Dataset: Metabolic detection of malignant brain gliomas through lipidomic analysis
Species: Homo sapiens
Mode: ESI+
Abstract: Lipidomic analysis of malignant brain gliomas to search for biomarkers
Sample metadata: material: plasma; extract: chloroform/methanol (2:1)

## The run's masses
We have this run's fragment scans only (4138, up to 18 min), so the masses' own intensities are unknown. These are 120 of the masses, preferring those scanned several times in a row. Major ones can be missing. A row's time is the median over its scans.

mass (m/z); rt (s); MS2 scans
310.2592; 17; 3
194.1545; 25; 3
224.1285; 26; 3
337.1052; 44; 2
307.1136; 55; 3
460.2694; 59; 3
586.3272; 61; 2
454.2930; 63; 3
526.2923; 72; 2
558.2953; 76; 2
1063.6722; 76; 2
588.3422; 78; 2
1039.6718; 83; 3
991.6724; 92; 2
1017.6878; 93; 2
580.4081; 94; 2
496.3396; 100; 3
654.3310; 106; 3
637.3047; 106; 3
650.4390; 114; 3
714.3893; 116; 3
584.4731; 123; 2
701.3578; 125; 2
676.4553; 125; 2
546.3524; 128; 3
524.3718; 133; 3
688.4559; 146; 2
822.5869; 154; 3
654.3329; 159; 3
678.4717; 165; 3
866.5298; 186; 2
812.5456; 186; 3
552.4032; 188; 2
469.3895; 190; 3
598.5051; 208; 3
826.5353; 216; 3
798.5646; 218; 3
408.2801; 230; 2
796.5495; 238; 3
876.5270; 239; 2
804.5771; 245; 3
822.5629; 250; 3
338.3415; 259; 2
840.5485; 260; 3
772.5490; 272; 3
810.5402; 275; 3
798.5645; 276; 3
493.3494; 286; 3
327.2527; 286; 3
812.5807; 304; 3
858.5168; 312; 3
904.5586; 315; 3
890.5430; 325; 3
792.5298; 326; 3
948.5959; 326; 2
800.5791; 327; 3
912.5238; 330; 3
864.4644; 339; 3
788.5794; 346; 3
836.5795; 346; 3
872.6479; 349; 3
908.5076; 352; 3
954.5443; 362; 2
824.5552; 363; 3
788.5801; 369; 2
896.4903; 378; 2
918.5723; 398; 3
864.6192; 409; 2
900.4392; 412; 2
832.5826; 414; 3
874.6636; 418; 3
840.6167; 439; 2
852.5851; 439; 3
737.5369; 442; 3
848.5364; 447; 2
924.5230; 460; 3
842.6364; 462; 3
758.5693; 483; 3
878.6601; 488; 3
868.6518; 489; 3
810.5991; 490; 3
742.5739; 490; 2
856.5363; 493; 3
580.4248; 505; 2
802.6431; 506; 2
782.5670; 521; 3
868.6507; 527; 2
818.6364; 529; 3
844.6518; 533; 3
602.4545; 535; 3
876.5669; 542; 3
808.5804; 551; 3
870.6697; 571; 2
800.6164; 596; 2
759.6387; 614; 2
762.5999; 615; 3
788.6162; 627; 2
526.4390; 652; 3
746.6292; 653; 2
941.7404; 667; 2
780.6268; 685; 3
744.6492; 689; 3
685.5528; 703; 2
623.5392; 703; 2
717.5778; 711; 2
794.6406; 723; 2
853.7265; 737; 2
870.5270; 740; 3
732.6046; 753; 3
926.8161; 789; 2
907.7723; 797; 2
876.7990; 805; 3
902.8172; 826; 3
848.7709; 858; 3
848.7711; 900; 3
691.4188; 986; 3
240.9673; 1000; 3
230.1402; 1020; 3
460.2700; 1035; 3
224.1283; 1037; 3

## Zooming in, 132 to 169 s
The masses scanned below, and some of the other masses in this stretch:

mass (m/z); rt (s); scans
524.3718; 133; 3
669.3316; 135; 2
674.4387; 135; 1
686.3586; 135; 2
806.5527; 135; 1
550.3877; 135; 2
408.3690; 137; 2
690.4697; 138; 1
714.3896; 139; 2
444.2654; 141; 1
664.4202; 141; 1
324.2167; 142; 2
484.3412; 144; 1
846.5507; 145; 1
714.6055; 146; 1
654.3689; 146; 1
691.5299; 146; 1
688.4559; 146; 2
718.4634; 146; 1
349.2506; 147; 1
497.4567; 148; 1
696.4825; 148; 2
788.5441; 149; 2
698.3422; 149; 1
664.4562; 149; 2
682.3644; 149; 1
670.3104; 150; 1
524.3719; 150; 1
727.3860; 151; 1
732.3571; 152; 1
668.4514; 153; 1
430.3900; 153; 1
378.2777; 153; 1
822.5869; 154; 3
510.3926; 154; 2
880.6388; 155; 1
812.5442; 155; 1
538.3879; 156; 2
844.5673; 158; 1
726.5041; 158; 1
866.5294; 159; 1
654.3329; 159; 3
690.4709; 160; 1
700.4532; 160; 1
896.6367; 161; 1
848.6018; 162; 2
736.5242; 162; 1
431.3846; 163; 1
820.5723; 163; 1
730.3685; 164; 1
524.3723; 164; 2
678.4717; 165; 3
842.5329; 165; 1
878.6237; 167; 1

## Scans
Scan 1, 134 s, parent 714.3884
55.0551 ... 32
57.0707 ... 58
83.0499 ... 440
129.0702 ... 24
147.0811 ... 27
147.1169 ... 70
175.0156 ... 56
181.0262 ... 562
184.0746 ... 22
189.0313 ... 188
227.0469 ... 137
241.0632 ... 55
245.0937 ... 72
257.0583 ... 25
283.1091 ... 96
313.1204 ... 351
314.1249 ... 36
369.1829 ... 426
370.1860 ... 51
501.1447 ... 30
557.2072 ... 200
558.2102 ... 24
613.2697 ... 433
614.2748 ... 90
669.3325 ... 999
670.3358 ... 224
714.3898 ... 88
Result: Neutral losses: C2H7N to 669.3325. Low-mass fragments fit 147.1169 C11H15+, 83.0499 C5H7O+, 57.0707 C4H9+.

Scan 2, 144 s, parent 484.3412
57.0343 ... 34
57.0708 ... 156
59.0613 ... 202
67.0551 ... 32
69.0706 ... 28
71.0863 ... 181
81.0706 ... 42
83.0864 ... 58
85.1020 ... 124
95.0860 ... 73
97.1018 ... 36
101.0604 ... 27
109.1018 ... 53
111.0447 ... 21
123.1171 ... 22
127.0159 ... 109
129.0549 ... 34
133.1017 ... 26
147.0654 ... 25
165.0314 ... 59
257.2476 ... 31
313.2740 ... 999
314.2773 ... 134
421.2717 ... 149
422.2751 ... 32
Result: Ion C23H51NO7P+, likely [M+NH4]+ of C23H47O7P; structure open.
Peak assignments: 57.0708 = C4H9+ | 71.0863 = C5H11+ | 81.0706 = C6H9+ | 83.0864 = C6H11+ | 85.1020 = C6H13+ | 95.0860 = C7H11+ | 109.1018 = C8H13+ | 127.0159 = C2H8O4P+ | 165.0314 = C5H10O4P+ | 313.2740 = C19H37O3+ | 421.2717 = C21H42O6P+
Structure candidates for C23H47O7P [M+NH4]+, most likely first: CCCCCCCCCCCCCCCC(=O)OCC(O)COP(=O)(OCC)OCC (in silico) (0.12) | other (0.88)

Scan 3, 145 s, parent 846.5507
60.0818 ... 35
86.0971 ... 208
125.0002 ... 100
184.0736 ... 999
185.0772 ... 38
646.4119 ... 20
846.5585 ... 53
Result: Tentatively the lipid PC 36:4;O4 (C44H80NO12P, [M+H]+).
Peak assignments: 86.0971 = C5H12N+ | 125.0002 = C2H6O4P+ | 846.5585 = precursor

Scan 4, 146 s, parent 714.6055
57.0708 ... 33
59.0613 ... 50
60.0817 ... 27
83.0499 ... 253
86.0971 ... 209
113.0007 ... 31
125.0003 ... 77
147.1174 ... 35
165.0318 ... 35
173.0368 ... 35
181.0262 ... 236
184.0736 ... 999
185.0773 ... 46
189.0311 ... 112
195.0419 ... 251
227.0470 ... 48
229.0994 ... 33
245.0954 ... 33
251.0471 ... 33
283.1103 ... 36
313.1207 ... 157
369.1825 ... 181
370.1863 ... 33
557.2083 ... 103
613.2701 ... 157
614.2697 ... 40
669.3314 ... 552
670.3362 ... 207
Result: Low-mass fragments fit 86.0971 C5H12N+, 83.0499 C5H7O+, 59.0613 C2H7N2+.

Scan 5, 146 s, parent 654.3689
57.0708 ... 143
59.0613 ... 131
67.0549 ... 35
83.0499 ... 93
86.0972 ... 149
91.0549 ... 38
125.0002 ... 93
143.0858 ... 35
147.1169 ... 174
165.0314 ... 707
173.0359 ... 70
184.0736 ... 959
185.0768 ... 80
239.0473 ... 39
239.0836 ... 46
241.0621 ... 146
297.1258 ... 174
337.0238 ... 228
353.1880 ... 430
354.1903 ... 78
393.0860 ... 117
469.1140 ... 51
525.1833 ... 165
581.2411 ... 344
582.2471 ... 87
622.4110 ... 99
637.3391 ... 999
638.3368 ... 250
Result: Low-mass fragments fit 147.1169 C11H15+, 86.0972 C5H12N+, 83.0499 C5H7O+, 59.0613 C2H7N2+, 57.0708 C4H9+.

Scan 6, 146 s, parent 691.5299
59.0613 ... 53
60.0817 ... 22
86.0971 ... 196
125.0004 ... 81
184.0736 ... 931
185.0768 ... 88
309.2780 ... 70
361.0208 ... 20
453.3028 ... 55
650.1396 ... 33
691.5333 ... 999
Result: Low-mass fragments fit 86.0971 C5H12N+, 59.0613 C2H7N2+.

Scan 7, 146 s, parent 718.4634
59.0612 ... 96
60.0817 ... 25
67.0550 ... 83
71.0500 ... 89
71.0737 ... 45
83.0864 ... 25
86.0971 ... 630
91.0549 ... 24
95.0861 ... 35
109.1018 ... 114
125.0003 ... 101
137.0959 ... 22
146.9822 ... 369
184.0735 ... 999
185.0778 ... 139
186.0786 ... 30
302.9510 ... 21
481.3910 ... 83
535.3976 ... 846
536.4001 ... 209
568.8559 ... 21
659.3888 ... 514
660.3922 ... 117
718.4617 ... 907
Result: Ion formula probably C35H70NNaO10P+. Likely class: Glycerophospholipids.
Peak assignments: 67.0550 = C5H7+ | 71.0500 = C4H7O+ | 86.0971 = C5H12N+ | 109.1018 = C8H13+ | 146.9822 = C2H5NaO4P+ | 535.3976 = C30H56NaO6+ | 659.3888 = C32H61NaO10P+ loss of C3H9N | 718.4617 = precursor

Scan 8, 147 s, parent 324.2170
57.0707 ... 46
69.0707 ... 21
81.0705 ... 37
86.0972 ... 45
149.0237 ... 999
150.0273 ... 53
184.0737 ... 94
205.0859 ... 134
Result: [M+NH4]+ of C18H26O4; a weak lead is 2-O-(3-methylbutyl) 1-O-pentyl benzene-1,2-dicarboxylate, CCCCCOC(=O)c1ccccc1C(=O)OCCC(C)C or something close to it.
Peak assignments: 57.0707 = C4H9+ | 149.0237 = C8H5O3+

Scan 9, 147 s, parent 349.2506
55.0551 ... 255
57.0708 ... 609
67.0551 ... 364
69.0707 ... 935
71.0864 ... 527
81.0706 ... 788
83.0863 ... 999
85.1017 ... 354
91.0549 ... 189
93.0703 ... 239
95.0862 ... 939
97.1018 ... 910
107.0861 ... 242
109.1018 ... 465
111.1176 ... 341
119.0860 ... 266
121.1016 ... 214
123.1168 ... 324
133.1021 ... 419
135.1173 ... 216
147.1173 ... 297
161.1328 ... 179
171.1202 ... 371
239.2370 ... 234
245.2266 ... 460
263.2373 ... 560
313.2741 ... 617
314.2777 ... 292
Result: Ion formula probably C19H38ClO3+. Another ion of the same compound would help confirm this.
Peak assignments: 55.0551 = C4H7+ | 57.0708 = C4H9+ | 67.0551 = C5H7+ | 69.0707 = C5H9+ | 71.0864 = C5H11+ | 81.0706 = C6H9+ | 83.0863 = C6H11+ | 85.1017 = C6H13+ | 91.0549 = C7H7+ | 93.0703 = C7H9+ | 95.0862 = C7H11+ | 97.1018 = C7H13+ | 107.0861 = C8H11+ | 109.1018 = C8H13+ | 111.1176 = C8H15+ | 119.0860 = C9H11+ | 121.1016 = C9H13+ | 123.1168 = C9H15+ | 133.1021 = C10H13+ | 135.1173 = C10H15+ | 147.1173 = C11H15+ | 161.1328 = C12H17+ | 239.2370 = C16H31O+ | 245.2266 = C18H29+ | 263.2373 = C18H31O+ | 313.2741 = C19H37O3+ loss of HCl

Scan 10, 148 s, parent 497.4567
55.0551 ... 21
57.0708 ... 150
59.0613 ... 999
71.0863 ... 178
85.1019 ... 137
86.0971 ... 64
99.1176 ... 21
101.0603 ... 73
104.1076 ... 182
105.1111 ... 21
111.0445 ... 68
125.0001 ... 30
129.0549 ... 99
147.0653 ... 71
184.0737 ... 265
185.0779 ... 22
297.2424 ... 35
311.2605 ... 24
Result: The ion is C31H61O4+. Some main peaks are unassigned, so the spectrum may be mixed.

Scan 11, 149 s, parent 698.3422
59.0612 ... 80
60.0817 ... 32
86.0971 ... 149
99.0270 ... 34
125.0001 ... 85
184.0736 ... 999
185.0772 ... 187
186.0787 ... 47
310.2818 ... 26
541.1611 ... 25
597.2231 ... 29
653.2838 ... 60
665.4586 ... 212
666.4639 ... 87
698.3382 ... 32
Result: Low-mass fragments fit 86.0971 C5H12N+, 59.0612 C2H7N2+.

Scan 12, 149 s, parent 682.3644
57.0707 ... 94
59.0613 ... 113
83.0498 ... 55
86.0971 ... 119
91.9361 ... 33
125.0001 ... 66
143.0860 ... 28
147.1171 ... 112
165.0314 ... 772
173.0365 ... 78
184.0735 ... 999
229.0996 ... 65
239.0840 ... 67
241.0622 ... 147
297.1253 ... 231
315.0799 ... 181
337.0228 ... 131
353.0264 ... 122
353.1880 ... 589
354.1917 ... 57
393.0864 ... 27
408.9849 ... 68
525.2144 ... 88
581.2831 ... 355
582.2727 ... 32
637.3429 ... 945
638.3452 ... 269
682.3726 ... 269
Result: Low-mass fragments fit 147.1171 C11H15+, 86.0971 C5H12N+, 59.0613 C2H7N2+, 57.0707 C4H9+.

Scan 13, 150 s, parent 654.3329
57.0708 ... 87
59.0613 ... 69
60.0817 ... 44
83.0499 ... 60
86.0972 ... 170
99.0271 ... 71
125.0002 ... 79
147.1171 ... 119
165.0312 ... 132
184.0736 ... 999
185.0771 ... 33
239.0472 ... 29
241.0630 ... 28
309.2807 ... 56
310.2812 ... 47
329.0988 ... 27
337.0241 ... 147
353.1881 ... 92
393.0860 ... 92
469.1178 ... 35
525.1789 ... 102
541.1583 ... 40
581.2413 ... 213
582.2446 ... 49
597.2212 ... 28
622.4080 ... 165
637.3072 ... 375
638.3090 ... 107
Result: Ion formula probably C33H54NO8P2+.
Peak assignments: 57.0708 = C4H9+ | 83.0499 = C5H7O+ | 125.0002 = C2H6O4P+ | 147.1171 = C11H15+ | 165.0312 = C5H10O4P+ | 309.2807 = C20H37O2+ | 337.0241 = C11H15O8P2+ | 353.1881 = C19H30O4P+ | 393.0860 = C15H23O8P2+ | 637.3072 = C33H51O8P2+ loss of NH3

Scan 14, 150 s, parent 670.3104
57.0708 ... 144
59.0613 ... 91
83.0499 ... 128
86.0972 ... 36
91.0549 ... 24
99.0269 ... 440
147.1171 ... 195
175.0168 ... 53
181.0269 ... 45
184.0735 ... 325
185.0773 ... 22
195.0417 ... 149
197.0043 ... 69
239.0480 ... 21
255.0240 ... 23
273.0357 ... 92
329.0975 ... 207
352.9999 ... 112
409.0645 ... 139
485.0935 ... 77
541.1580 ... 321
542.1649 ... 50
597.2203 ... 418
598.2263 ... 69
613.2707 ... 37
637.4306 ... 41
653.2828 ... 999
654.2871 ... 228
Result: Candidate ion formulas, none certain: C34H45FN5O6S+, score 0.09. Low-mass fragments fit 147.1171 C11H15+, 83.0499 C5H7O+, 59.0613 C2H7N2+, 57.0708 C4H9+.

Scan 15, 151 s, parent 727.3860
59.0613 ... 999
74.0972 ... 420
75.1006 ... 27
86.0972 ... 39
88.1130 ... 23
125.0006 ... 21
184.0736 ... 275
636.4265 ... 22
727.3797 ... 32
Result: Low-mass fragments fit 74.0972 C4H12N+, 59.0613 C2H7N2+.

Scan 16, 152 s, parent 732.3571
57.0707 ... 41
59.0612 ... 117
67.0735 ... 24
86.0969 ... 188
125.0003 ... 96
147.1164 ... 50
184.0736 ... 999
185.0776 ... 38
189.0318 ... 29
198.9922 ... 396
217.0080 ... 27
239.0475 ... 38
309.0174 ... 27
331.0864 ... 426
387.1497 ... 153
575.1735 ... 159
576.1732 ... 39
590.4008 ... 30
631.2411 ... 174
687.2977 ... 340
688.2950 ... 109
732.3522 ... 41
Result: Low-mass fragments fit 86.0969 C5H12N+, 59.0612 C2H7N2+.

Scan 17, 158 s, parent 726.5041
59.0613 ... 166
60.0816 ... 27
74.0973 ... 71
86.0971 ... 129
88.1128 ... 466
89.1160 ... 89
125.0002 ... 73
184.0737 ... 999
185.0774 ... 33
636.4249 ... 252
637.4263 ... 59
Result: Level 3: PC 32:4 | C40H72NO8P | [M+H]+.
Peak assignments: 74.0973 = C4H12N+ | 86.0971 = C5H12N+ | 88.1128 = C5H14N+ | 125.0002 = C2H6O4P+

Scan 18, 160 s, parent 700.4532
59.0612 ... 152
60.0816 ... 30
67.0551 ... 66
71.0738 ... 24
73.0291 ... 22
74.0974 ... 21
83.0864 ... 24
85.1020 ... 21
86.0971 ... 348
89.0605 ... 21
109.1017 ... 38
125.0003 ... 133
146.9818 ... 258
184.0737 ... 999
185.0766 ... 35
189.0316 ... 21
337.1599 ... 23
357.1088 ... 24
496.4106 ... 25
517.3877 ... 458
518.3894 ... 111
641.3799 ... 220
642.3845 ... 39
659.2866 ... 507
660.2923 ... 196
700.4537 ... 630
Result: The ion is C35H68NNaO9P+. Likely class: Glycerophospholipids.
Peak assignments: 67.0551 = C5H7+ | 86.0971 = C5H12N+ | 146.9818 = C2H5NaO4P+ | 641.3799 = C32H59NaO9P+ loss of C3H9N | 700.4537 = precursor

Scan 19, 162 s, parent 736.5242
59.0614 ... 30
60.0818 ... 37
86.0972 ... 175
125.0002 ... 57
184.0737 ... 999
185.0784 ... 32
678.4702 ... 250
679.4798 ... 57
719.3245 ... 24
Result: Lipid: PC O-34:6 (C42H74NO7P, [M+H]+). Sum composition; the individual chains are not resolved.
Peak assignments: 86.0972 = C5H12N+ | 125.0002 = C2H6O4P+

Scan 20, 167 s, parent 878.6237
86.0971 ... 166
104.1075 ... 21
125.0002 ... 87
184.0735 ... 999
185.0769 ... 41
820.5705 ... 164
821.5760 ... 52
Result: Lipid PC 42:6;O (C50H88NO9P, [M+H]+); chains and positions are not fixed.
Peak assignments: 86.0971 = C5H12N+ | 125.0002 = C2H6O4P+ | 820.5705 = C47H81O9P+•

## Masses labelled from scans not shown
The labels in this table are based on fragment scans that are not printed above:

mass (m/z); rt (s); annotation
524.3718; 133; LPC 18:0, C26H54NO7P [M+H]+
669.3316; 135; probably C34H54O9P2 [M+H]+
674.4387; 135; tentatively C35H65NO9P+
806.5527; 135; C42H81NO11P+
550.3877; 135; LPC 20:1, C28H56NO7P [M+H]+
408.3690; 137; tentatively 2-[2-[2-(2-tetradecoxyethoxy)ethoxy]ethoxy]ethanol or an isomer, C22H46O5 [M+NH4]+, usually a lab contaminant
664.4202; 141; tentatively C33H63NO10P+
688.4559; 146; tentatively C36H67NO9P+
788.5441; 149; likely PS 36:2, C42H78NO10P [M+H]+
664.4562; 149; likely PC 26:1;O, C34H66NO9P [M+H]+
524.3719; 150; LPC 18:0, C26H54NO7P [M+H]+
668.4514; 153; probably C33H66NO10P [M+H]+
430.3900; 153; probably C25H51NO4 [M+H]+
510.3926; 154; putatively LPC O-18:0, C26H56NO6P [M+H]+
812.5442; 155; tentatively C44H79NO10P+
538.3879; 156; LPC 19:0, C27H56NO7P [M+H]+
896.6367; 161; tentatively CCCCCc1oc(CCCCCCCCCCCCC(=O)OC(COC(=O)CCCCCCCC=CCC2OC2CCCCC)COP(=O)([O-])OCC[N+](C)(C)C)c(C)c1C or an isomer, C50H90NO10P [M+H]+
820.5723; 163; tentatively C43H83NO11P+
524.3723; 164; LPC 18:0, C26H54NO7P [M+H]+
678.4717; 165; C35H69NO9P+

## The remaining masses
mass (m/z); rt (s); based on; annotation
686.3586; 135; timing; probably [M+NH4]+ of the molecule that gives 669.3316 (C34H54O9P2)
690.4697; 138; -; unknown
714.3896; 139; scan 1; unknown
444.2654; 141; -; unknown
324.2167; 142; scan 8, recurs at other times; tentatively 2-O-(3-methylbutyl) 1-O-pentyl benzene-1,2-dicarboxylate or an isomer, C18H26O4 [M+NH4]+, usually a lab contaminant (perhaps background, or a peak's tail)
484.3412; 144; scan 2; probably C23H47O7P [M+NH4]+
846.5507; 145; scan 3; tentatively PC 36:4;O4, C44H80NO12P [M+H]+
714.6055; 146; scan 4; unknown
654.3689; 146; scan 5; unknown
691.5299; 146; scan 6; unknown
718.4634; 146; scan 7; tentatively C35H70NNaO10P+
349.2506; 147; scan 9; tentatively C19H38ClO3+
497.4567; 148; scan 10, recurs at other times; probably C31H61O4+ (the spectrum may be mixed) (perhaps background, or a peak's tail)
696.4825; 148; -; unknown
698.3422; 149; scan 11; unknown
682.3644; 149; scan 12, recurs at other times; unknown (perhaps background, or a peak's tail)
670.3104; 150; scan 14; unknown
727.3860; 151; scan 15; unknown
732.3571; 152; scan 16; unknown
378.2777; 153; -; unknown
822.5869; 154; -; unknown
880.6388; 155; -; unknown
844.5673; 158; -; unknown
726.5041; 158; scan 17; PC 32:4, C40H72NO8P [M+H]+
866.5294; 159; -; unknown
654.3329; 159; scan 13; tentatively C33H54NO8P2+
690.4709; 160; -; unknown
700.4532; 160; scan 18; C35H68NNaO9P+
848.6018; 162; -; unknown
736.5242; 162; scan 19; PC O-34:6, C42H74NO7P [M+H]+
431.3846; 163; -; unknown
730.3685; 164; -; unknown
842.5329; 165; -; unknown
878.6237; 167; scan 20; PC 42:6;O, C50H88NO9P [M+H]+

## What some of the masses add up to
- At 135 s, 2 masses probably come from one molecule, C34H54O9P2: 669.3316 [M+H]+ and 686.3586 [M+NH4]+.